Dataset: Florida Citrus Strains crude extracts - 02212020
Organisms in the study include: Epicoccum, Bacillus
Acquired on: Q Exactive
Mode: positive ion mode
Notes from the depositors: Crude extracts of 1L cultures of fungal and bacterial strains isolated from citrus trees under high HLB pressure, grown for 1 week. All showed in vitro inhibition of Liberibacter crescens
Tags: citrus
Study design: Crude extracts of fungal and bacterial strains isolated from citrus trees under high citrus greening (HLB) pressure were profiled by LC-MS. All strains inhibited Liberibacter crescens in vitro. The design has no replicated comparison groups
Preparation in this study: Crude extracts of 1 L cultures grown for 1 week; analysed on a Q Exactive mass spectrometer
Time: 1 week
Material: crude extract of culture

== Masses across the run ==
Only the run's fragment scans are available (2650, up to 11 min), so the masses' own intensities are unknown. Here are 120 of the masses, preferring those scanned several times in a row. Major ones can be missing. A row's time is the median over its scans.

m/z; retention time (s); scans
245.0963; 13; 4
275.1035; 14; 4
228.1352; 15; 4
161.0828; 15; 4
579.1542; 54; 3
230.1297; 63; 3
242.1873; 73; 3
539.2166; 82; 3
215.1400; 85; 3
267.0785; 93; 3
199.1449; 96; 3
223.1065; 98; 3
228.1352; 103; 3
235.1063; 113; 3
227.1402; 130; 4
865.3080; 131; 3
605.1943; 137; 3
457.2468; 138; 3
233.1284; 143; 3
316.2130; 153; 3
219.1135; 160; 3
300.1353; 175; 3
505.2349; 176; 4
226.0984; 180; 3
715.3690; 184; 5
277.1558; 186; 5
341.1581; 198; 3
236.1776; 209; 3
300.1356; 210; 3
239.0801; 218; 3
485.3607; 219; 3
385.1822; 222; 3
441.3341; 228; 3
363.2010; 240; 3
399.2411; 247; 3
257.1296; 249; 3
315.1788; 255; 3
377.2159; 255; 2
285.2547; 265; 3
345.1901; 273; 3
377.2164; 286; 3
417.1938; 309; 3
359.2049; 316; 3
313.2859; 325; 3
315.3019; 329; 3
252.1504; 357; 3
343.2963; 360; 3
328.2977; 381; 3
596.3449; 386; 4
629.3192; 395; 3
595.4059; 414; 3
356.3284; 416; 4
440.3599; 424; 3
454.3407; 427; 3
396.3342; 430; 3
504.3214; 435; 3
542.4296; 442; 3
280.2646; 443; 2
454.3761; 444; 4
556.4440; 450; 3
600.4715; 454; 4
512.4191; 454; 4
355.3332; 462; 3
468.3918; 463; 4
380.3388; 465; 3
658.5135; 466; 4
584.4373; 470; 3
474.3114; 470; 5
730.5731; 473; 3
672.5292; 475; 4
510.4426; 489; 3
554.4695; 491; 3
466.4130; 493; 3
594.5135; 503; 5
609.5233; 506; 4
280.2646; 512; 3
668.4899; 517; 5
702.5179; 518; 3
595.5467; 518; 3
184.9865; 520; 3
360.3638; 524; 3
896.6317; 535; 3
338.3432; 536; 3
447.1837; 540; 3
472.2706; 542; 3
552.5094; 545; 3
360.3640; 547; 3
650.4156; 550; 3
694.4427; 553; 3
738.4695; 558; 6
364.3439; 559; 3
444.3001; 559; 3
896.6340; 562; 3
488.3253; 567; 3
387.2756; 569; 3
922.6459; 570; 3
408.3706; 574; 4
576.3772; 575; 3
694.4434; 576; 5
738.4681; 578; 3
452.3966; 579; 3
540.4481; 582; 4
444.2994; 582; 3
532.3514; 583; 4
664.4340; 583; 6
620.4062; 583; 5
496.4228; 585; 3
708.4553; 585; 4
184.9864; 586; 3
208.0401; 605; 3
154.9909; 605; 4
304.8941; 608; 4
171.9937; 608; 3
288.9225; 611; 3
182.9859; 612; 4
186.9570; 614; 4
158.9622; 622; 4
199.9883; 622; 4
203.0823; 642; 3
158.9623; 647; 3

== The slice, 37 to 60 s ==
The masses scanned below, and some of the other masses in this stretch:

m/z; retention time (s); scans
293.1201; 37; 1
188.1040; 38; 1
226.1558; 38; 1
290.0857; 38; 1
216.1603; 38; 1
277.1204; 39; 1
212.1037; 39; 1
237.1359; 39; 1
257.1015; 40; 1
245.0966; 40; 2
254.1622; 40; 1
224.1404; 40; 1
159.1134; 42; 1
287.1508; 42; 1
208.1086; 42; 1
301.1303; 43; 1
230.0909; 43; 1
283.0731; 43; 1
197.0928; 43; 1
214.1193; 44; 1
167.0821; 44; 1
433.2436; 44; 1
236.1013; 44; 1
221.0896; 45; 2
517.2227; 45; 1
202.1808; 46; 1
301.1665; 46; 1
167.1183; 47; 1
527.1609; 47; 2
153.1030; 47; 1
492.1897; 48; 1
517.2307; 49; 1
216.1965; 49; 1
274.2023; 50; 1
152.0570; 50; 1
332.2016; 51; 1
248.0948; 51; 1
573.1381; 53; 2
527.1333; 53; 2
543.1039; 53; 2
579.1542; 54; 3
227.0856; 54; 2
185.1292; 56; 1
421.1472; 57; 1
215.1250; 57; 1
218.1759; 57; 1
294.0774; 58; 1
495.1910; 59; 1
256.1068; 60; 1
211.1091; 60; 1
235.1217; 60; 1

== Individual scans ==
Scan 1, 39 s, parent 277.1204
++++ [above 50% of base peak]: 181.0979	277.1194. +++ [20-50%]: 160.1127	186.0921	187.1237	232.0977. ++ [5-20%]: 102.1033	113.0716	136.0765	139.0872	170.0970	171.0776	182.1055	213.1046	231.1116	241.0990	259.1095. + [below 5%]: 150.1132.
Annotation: Precursor loses H2O to 259.1095, 2 H2O to 241.0990, CH2O2 + H2O to 213.1046. Formula candidates: C14H17N2O4+, score 0.77. If right, neutral C14H16N2O4, [M+H]+. Under C14H17N2O4+: assigned ions: 259.1095 C14H15N2O3+, 241.0990 C14H13N2O2+, 232.0977 C13H14NO3+, 187.1237 C12H15N2+, 186.0921 C12H12NO+, 181.0979 C9H13N2O2+, 171.0776 C7H11N2O3+, 170.0970 C12H12N+, 160.1127 C11H14N+, 139.0872 C7H11N2O+, 136.0765 C8H10NO+, 113.0716 C5H9N2O+.

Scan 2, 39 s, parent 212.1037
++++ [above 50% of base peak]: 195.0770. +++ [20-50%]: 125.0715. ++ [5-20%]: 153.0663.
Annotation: C9H14N3O3+; most likely C9H13N3O3 as [M+H]+. No structure assigned.
Assigned peaks: 195.0770 = C9H11N2O3+ (NH3 lost); 153.0663 = C7H9N2O2+ (C2H5NO lost); 125.0715 = C6H9N2O+ (C3H5NO2 lost)
Structure candidates for C9H13N3O3 [M+H]+, most likely first: NC(=O)CC1NC(=O)C2CCCN2C1=O (in silico) 21%; not listed 79%

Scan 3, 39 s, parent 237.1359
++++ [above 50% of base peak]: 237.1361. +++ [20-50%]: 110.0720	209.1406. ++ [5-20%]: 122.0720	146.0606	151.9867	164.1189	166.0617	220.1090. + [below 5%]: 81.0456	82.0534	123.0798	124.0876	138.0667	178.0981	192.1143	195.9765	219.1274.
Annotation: Best ion formula, uncertain: C11H17N4O2+. This spectrum alone may not be enough to confirm it.
Assigned peaks: 237.1361 = C11H17N4O2+ precursor; 220.1090 = C11H14N3O2+ (NH3 lost); 209.1406 = C10H17N4O+ (CO lost); 192.1143 = C10H14N3O+ (CH3NO lost); 178.0981 = C9H12N3O+ (C2H5NO lost); 166.0617 = C7H8N3O2+ (C4H9N lost); 164.1189 = C9H14N3+ (C2H3NO2 lost); 146.0606 = C9H8NO+ (C2H9N3O lost); 138.0667 = C6H8N3O+ (C5H9NO lost); 124.0876 = C6H10N3+; 123.0798 = C6H9N3+•; 122.0720 = C6H8N3+; 110.0720 = C5H8N3+; 81.0456 = C4H5N2+

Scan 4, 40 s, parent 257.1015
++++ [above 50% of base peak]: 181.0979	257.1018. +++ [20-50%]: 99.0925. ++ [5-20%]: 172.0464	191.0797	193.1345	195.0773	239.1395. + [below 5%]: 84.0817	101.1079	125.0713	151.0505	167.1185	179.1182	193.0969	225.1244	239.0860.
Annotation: Small ions: 125.0713 C6H9N2O+, 99.0925 C5H11N2+, 84.0817 C5H10N+.

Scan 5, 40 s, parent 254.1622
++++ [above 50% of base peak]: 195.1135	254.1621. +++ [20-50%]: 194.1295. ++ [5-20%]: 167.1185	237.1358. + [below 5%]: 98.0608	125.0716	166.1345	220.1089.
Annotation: Composition C11H20N5O2+; not identified further.
Assigned peaks: 254.1621 = C11H20N5O2+ precursor; 237.1358 = C11H17N4O2+ (NH3 lost); 195.1135 = C10H15N2O2+ (CH5N3 lost); 194.1295 = C10H16N3O+ (CH4N2O lost); 167.1185 = C9H15N2O+ (C2H5N3O lost); 166.1345 = C9H16N3+ (C2H4N2O2 lost); 125.0716 = C6H9N2O+; 98.0608 = C5H8NO+

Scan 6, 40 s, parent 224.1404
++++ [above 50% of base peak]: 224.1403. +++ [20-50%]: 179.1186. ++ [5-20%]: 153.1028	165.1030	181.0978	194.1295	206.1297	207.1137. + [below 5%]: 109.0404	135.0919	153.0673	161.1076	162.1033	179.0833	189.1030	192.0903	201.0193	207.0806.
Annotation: C11H18N3O2+; most likely C11H17N3O2 as [M+H]+. No structure assigned.
Assigned peaks: 224.1403 = C11H18N3O2+ precursor; 207.1137 = C11H15N2O2+ (NH3 lost); 206.1297 = C11H16N3O+ (H2O lost); 194.1295 = C10H16N3O+ (CH2O lost); 189.1030 = C11H13N2O+ (H2O + NH3 lost); 181.0978 = C9H13N2O2+ (C2H5N lost); 179.1186 = C10H15N2O+ (CH3NO lost); 179.0833 = C9H11N2O2+ (C2H7N lost); 165.1030 = C9H13N2O+ (C2H5NO lost); 162.1033 = C9H12N3+ (C2H6O2 lost); 161.1076 = C10H13N2+ (CH5NO2 lost); 153.1028 = C8H13N2O+ (C3H5NO lost); 153.0673 = C7H9N2O2+ (C4H9N lost); 135.0919 = C8H11N2+ (C3H7NO2 lost); 109.0404 = C5H5N2O+

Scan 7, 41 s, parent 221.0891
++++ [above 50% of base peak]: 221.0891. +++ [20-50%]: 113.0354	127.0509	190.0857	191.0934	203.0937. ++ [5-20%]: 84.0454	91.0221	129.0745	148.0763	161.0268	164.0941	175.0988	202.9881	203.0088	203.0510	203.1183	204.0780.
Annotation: Small ions: 127.0509 C5H7N2O2+, 113.0354 C4H5N2O2+, 84.0454 C4H6NO+.

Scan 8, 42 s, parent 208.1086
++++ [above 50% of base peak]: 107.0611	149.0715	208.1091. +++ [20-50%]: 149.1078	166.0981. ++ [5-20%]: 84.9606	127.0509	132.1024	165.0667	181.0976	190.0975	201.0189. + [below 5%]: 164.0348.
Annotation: Composition C10H14N3O2+; not identified further.
Assigned peaks: 208.1091 = C10H14N3O2+ precursor; 181.0976 = C9H13N2O2+ (HCN lost); 166.0981 = C8H12N3O+ (C2H2O lost); 165.0667 = C8H9N2O2+ (C2H5N lost); 149.1078 = C9H13N2+ (CHNO2 lost); 149.0715 = C8H9N2O+ (C2H5NO lost); 127.0509 = C5H7N2O2+ (C5H7N lost); 107.0611 = C6H7N2+

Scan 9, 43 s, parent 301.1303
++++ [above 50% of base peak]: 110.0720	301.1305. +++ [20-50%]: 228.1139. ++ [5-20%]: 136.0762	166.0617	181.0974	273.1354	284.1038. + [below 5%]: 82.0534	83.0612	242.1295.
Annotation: C15H17N4O3+; most likely C15H16N4O3 as [M+H]+. No structure assigned. Likely class: Carboxylic acids and derivatives.
Assigned peaks: 301.1305 = C15H17N4O3+ precursor; 284.1038 = C15H14N3O3+ (NH3 lost); 273.1354 = C14H17N4O2+ (CO lost); 242.1295 = C14H16N3O+ (CHNO2 lost); 228.1139 = C13H14N3O+ (C2H3NO2 lost); 181.0974 = C9H13N2O2+; 166.0617 = C7H8N3O2+; 136.0762 = C8H10NO+; 110.0720 = C5H8N3+; 83.0612 = C4H7N2+
Structure candidates, most likely first: O=C1NC(Cc2cnc[nH]2)C(=O)NC1Cc1ccc(O)cc1 as [M+H]+ (in silico) 19%; YH dipeptide, NC(Cc1ccc(O)cc1)C(=O)NC(Cc1cnc[nH]1)C(=O)O as [M+H-H2O]+ 5%; not listed 76%

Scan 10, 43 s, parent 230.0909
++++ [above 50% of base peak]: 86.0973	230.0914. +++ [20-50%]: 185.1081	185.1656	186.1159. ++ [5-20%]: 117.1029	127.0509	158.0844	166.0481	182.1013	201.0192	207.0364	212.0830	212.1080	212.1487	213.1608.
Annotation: Composition C10H13N3NaO2+; not identified further. This ion alone may not settle the call.

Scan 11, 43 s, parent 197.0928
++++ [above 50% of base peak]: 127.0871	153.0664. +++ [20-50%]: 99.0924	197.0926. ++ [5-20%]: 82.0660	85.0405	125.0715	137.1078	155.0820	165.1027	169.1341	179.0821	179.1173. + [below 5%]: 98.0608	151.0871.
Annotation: Composition C9H13N2O3+; not identified further.
Assigned peaks: 197.0926 = C9H13N2O3+ precursor; 179.0821 = C9H11N2O2+ (H2O lost); 155.0820 = C7H11N2O2+ (C2H2O lost); 153.0664 = C7H9N2O2+ (C2H4O lost); 151.0871 = C8H11N2O+ (CH2O2 lost); 127.0871 = C6H11N2O+ (C3H2O2 lost); 125.0715 = C6H9N2O+ (C3H4O2 lost); 99.0924 = C5H11N2+ (C4H2O3 lost); 98.0608 = C5H8NO+ (C4H5NO2 lost); 85.0405 = C3H5N2O+; 82.0660 = C5H8N+

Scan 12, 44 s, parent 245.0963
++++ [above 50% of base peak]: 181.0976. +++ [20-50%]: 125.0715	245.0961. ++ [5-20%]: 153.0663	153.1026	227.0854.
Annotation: C10H17N2O3S+; most likely C10H16N2O3S as [M+H]+. No structure assigned.
Assigned peaks: 245.0961 = C10H17N2O3S+ precursor; 227.0854 = C10H15N2O2S+ (H2O lost); 181.0976 = C9H13N2O2+ (CH4OS lost); 153.1026 = C8H13N2O+ (C2H4O2S lost); 153.0663 = C7H9N2O2+ (C3H8OS lost); 125.0715 = C6H9N2O+
Structure candidates for C10H16N2O3S [M+H]+, most likely first: Cyclo(L-Pro-OMet), C[S+]([O-])CCC1NC(=O)C2CCCN2C1=O 37%; not listed 63%

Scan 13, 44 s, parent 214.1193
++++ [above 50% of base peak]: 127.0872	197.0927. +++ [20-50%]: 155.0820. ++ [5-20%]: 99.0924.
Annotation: C9H16N3O3+; most likely C9H15N3O3 as [M+H]+. No structure assigned. Likely class: Carboxylic acids and derivatives.
Assigned peaks: 197.0927 = C9H13N2O3+ (NH3 lost); 155.0820 = C7H11N2O2+ (C2H5NO lost); 127.0872 = C6H11N2O+ (C3H5NO2 lost); 99.0924 = C5H11N2+
Structure candidates for C9H15N3O3 [M+H]+, most likely first: 2-[(2S,5S)-3,6-dioxo-5-propan-2-ylpiperazin-2-yl]acetamide, CC(C)C1NC(=O)C(CC(N)=O)NC1=O (in silico) 21%; not listed 79%

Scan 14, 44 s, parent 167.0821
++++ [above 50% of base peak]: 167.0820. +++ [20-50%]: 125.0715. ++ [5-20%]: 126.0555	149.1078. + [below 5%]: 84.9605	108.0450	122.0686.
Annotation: C8H11N2O2+; most likely C8H10N2O2 as [M+H]+. No structure assigned.
Assigned peaks: 167.0820 = C8H11N2O2+ precursor; 126.0555 = C6H8NO2+ (C2H3N lost); 125.0715 = C6H9N2O+ (C2H2O lost); 108.0450 = C6H6NO+ (C2H5NO lost)
Structure candidates for C8H10N2O2 [M+H]+, most likely first: N-(5-methyl-6-oxo-1H-pyridin-3-yl)acetamide, CC(=O)Nc1c[nH]c(=O)c(C)c1 45%; N-(4-methyl-6-oxo-1H-pyridin-3-yl)acetamide, CC(=O)Nc1c[nH]c(=O)cc1C 4%; not listed 51%

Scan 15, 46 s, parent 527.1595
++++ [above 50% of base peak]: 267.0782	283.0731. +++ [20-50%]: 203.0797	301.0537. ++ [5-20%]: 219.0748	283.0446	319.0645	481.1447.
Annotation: Formula candidates: C26H28N2O8P+, score 0.35.

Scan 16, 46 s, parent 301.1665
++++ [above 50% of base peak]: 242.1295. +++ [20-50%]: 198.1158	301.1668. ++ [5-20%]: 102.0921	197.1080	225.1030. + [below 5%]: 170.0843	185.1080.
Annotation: Formula candidates: C16H21N4O2+, score 0.70. If right, neutral C16H20N4O2, [M+H]+. Under C16H21N4O2+: assigned ions: 242.1295 C14H16N3O+, 225.1030 C14H13N2O+, 197.1080 C13H13N2+, 185.1080 C12H13N2+, 102.0921 C5H12NO+.

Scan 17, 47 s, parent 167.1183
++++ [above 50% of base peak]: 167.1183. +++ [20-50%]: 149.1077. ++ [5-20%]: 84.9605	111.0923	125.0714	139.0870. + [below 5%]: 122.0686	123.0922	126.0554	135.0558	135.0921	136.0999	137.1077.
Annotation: C9H15N2O+; most likely C9H14N2O as [M+H]+. No structure assigned.
Assigned peaks: 167.1183 = C9H15N2O+ precursor; 149.1077 = C9H13N2+ (H2O lost); 139.0870 = C7H11N2O+ (C2H4 lost); 137.1077 = C8H13N2+ (CH2O lost); 135.0921 = C8H11N2+ (CH4O lost); 125.0714 = C6H9N2O+ (C3H6 lost); 123.0922 = C7H11N2+ (C2H4O lost); 111.0923 = C6H11N2+ (C3H4O lost)

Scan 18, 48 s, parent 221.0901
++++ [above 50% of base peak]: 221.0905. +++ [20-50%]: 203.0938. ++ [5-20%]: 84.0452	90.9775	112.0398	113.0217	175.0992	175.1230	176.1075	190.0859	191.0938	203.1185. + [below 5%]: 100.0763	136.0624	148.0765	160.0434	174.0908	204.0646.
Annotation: Precursor loses NH3 to 204.0646. Small ions: 136.0624 C5H6N5+, 112.0398 C5H6NO2+, 100.0763 C5H10NO+, 84.0452 C4H6NO+.

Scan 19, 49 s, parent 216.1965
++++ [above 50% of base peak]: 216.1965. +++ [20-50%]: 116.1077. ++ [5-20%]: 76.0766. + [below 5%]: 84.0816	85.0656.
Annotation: Composition C12H26NO2+; not identified further.
Assigned peaks: 216.1965 = C12H26NO2+ precursor; 116.1077 = C6H14NO+; 85.0656 = C5H9O+; 84.0816 = C5H10N+; 76.0766 = C3H10NO+

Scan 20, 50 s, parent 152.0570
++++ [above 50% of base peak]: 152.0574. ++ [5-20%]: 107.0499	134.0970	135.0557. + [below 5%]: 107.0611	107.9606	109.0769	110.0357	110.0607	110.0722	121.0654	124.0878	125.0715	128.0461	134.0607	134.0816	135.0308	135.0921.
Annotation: Best ion formula, uncertain: C5H6N5O+. This spectrum alone may not be enough to confirm it.

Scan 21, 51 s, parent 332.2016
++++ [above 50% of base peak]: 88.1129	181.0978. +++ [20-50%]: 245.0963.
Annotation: Formula candidates: C15H30N3O3S+, score 0.81. If right, neutral C15H29N3O3S, [M+H]+. Under C15H30N3O3S+: assigned ions: 245.0963 C10H17N2O3S+, 181.0978 C9H13N2O2+, 88.1129 C5H14N+.

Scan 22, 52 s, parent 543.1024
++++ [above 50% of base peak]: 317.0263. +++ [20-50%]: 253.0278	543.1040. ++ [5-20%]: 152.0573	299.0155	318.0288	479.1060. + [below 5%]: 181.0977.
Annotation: No annotation.

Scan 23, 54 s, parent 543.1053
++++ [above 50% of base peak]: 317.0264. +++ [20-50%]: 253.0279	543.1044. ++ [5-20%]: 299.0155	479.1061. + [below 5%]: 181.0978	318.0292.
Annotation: Formula only (level 4): C18H16F2N8O10, [M+H]+.
Assigned peaks: 543.1044 = C18H17F2N8O10+ precursor; 479.1061 = C17H17N7O10+•; 181.0978 = C9H13N2O2+

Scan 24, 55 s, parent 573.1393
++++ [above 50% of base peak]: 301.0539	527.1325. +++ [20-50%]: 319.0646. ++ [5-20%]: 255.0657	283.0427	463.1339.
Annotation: Formula candidates: C27H29N2O8S2+, score 0.15.

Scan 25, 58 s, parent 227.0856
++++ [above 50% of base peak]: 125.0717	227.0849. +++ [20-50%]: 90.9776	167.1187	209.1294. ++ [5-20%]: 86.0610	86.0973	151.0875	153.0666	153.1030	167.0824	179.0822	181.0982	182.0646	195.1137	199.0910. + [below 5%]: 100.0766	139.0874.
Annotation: Best ion formula, uncertain: C10H15N2O2S+. This ion alone may not settle the call.
Assigned peaks: 227.0849 = C10H15N2O2S+ precursor; 199.0910 = C9H15N2OS+ (CO lost); 195.1137 = C10H15N2O2+ (S lost); 182.0646 = C9H12NOS+ (CH3NO lost); 181.0982 = C9H13N2O2+ (CH2S lost); 179.0822 = C9H11N2O2+ (CH4S lost); 167.1187 = C9H15N2O+ (COS lost); 167.0824 = C8H11N2O2+ (C2H4S lost); 153.1030 = C8H13N2O+ (C2H2OS lost); 153.0666 = C7H9N2O2+ (C3H6S lost); 151.0875 = C8H11N2O+ (C2H4OS lost); 139.0874 = C7H11N2O+ (C3H4OS lost); 125.0717 = C6H9N2O+; 100.0766 = C5H10NO+; 86.0973 = C5H12N+; 86.0610 = C4H8NO+

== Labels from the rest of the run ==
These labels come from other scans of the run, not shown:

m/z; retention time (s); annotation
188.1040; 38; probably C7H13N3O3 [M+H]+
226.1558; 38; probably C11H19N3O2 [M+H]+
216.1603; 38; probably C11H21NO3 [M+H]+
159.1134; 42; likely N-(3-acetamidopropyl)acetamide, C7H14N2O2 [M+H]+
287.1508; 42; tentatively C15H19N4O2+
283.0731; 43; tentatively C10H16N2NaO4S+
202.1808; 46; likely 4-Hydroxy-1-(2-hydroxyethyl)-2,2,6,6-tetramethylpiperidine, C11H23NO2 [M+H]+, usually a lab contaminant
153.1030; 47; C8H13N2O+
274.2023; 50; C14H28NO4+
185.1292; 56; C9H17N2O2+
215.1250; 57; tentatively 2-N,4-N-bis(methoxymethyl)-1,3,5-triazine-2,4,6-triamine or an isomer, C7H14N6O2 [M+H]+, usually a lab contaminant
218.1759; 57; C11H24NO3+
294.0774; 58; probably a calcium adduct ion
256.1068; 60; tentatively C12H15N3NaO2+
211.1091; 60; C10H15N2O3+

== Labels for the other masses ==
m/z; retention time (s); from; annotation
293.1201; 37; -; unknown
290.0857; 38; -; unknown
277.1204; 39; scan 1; unknown
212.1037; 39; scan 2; probably C9H13N3O3 [M+H]+
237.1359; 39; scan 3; tentatively C11H17N4O2+
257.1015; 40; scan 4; unknown
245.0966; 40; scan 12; probably C10H16N2O3S [M+H]+
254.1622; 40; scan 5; C11H20N5O2+
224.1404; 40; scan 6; probably C11H17N3O2 [M+H]+
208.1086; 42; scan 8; C10H14N3O2+
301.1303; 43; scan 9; probably C15H16N4O3 [M+H]+
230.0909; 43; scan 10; probably C10H13N3NaO2+
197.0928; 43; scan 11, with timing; probably [M+H-NH3]+ of the molecule that gives 214.1193 (C9H15N3O3)
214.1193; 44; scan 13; probably C9H15N3O3 [M+H]+
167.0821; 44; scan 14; probably C8H10N2O2 [M+H]+
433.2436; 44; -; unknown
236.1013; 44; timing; probably [M+Na]+ of the molecule that gives 214.1193 (C9H15N3O3)
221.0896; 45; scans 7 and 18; unknown
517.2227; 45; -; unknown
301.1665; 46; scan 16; unknown
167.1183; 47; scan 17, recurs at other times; probably C9H14N2O [M+H]+ (perhaps background, or a peak's tail)
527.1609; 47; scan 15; unknown
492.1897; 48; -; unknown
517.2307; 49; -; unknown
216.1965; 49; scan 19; C12H26NO2+
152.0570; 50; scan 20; tentatively C5H6N5O+
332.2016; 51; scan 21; unknown
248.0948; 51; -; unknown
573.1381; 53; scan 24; unknown
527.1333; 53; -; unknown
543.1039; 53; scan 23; probably C18H16F2N8O10 [M+H]+
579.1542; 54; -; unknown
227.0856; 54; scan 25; tentatively C10H15N2O2S+
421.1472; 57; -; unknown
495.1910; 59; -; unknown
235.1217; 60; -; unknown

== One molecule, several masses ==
- At 44 s, 3 masses probably come from one molecule, C9H15N3O3: 214.1193 [M+H]+, 236.1013 [M+Na]+ and 197.0928 [M+H-NH3]+.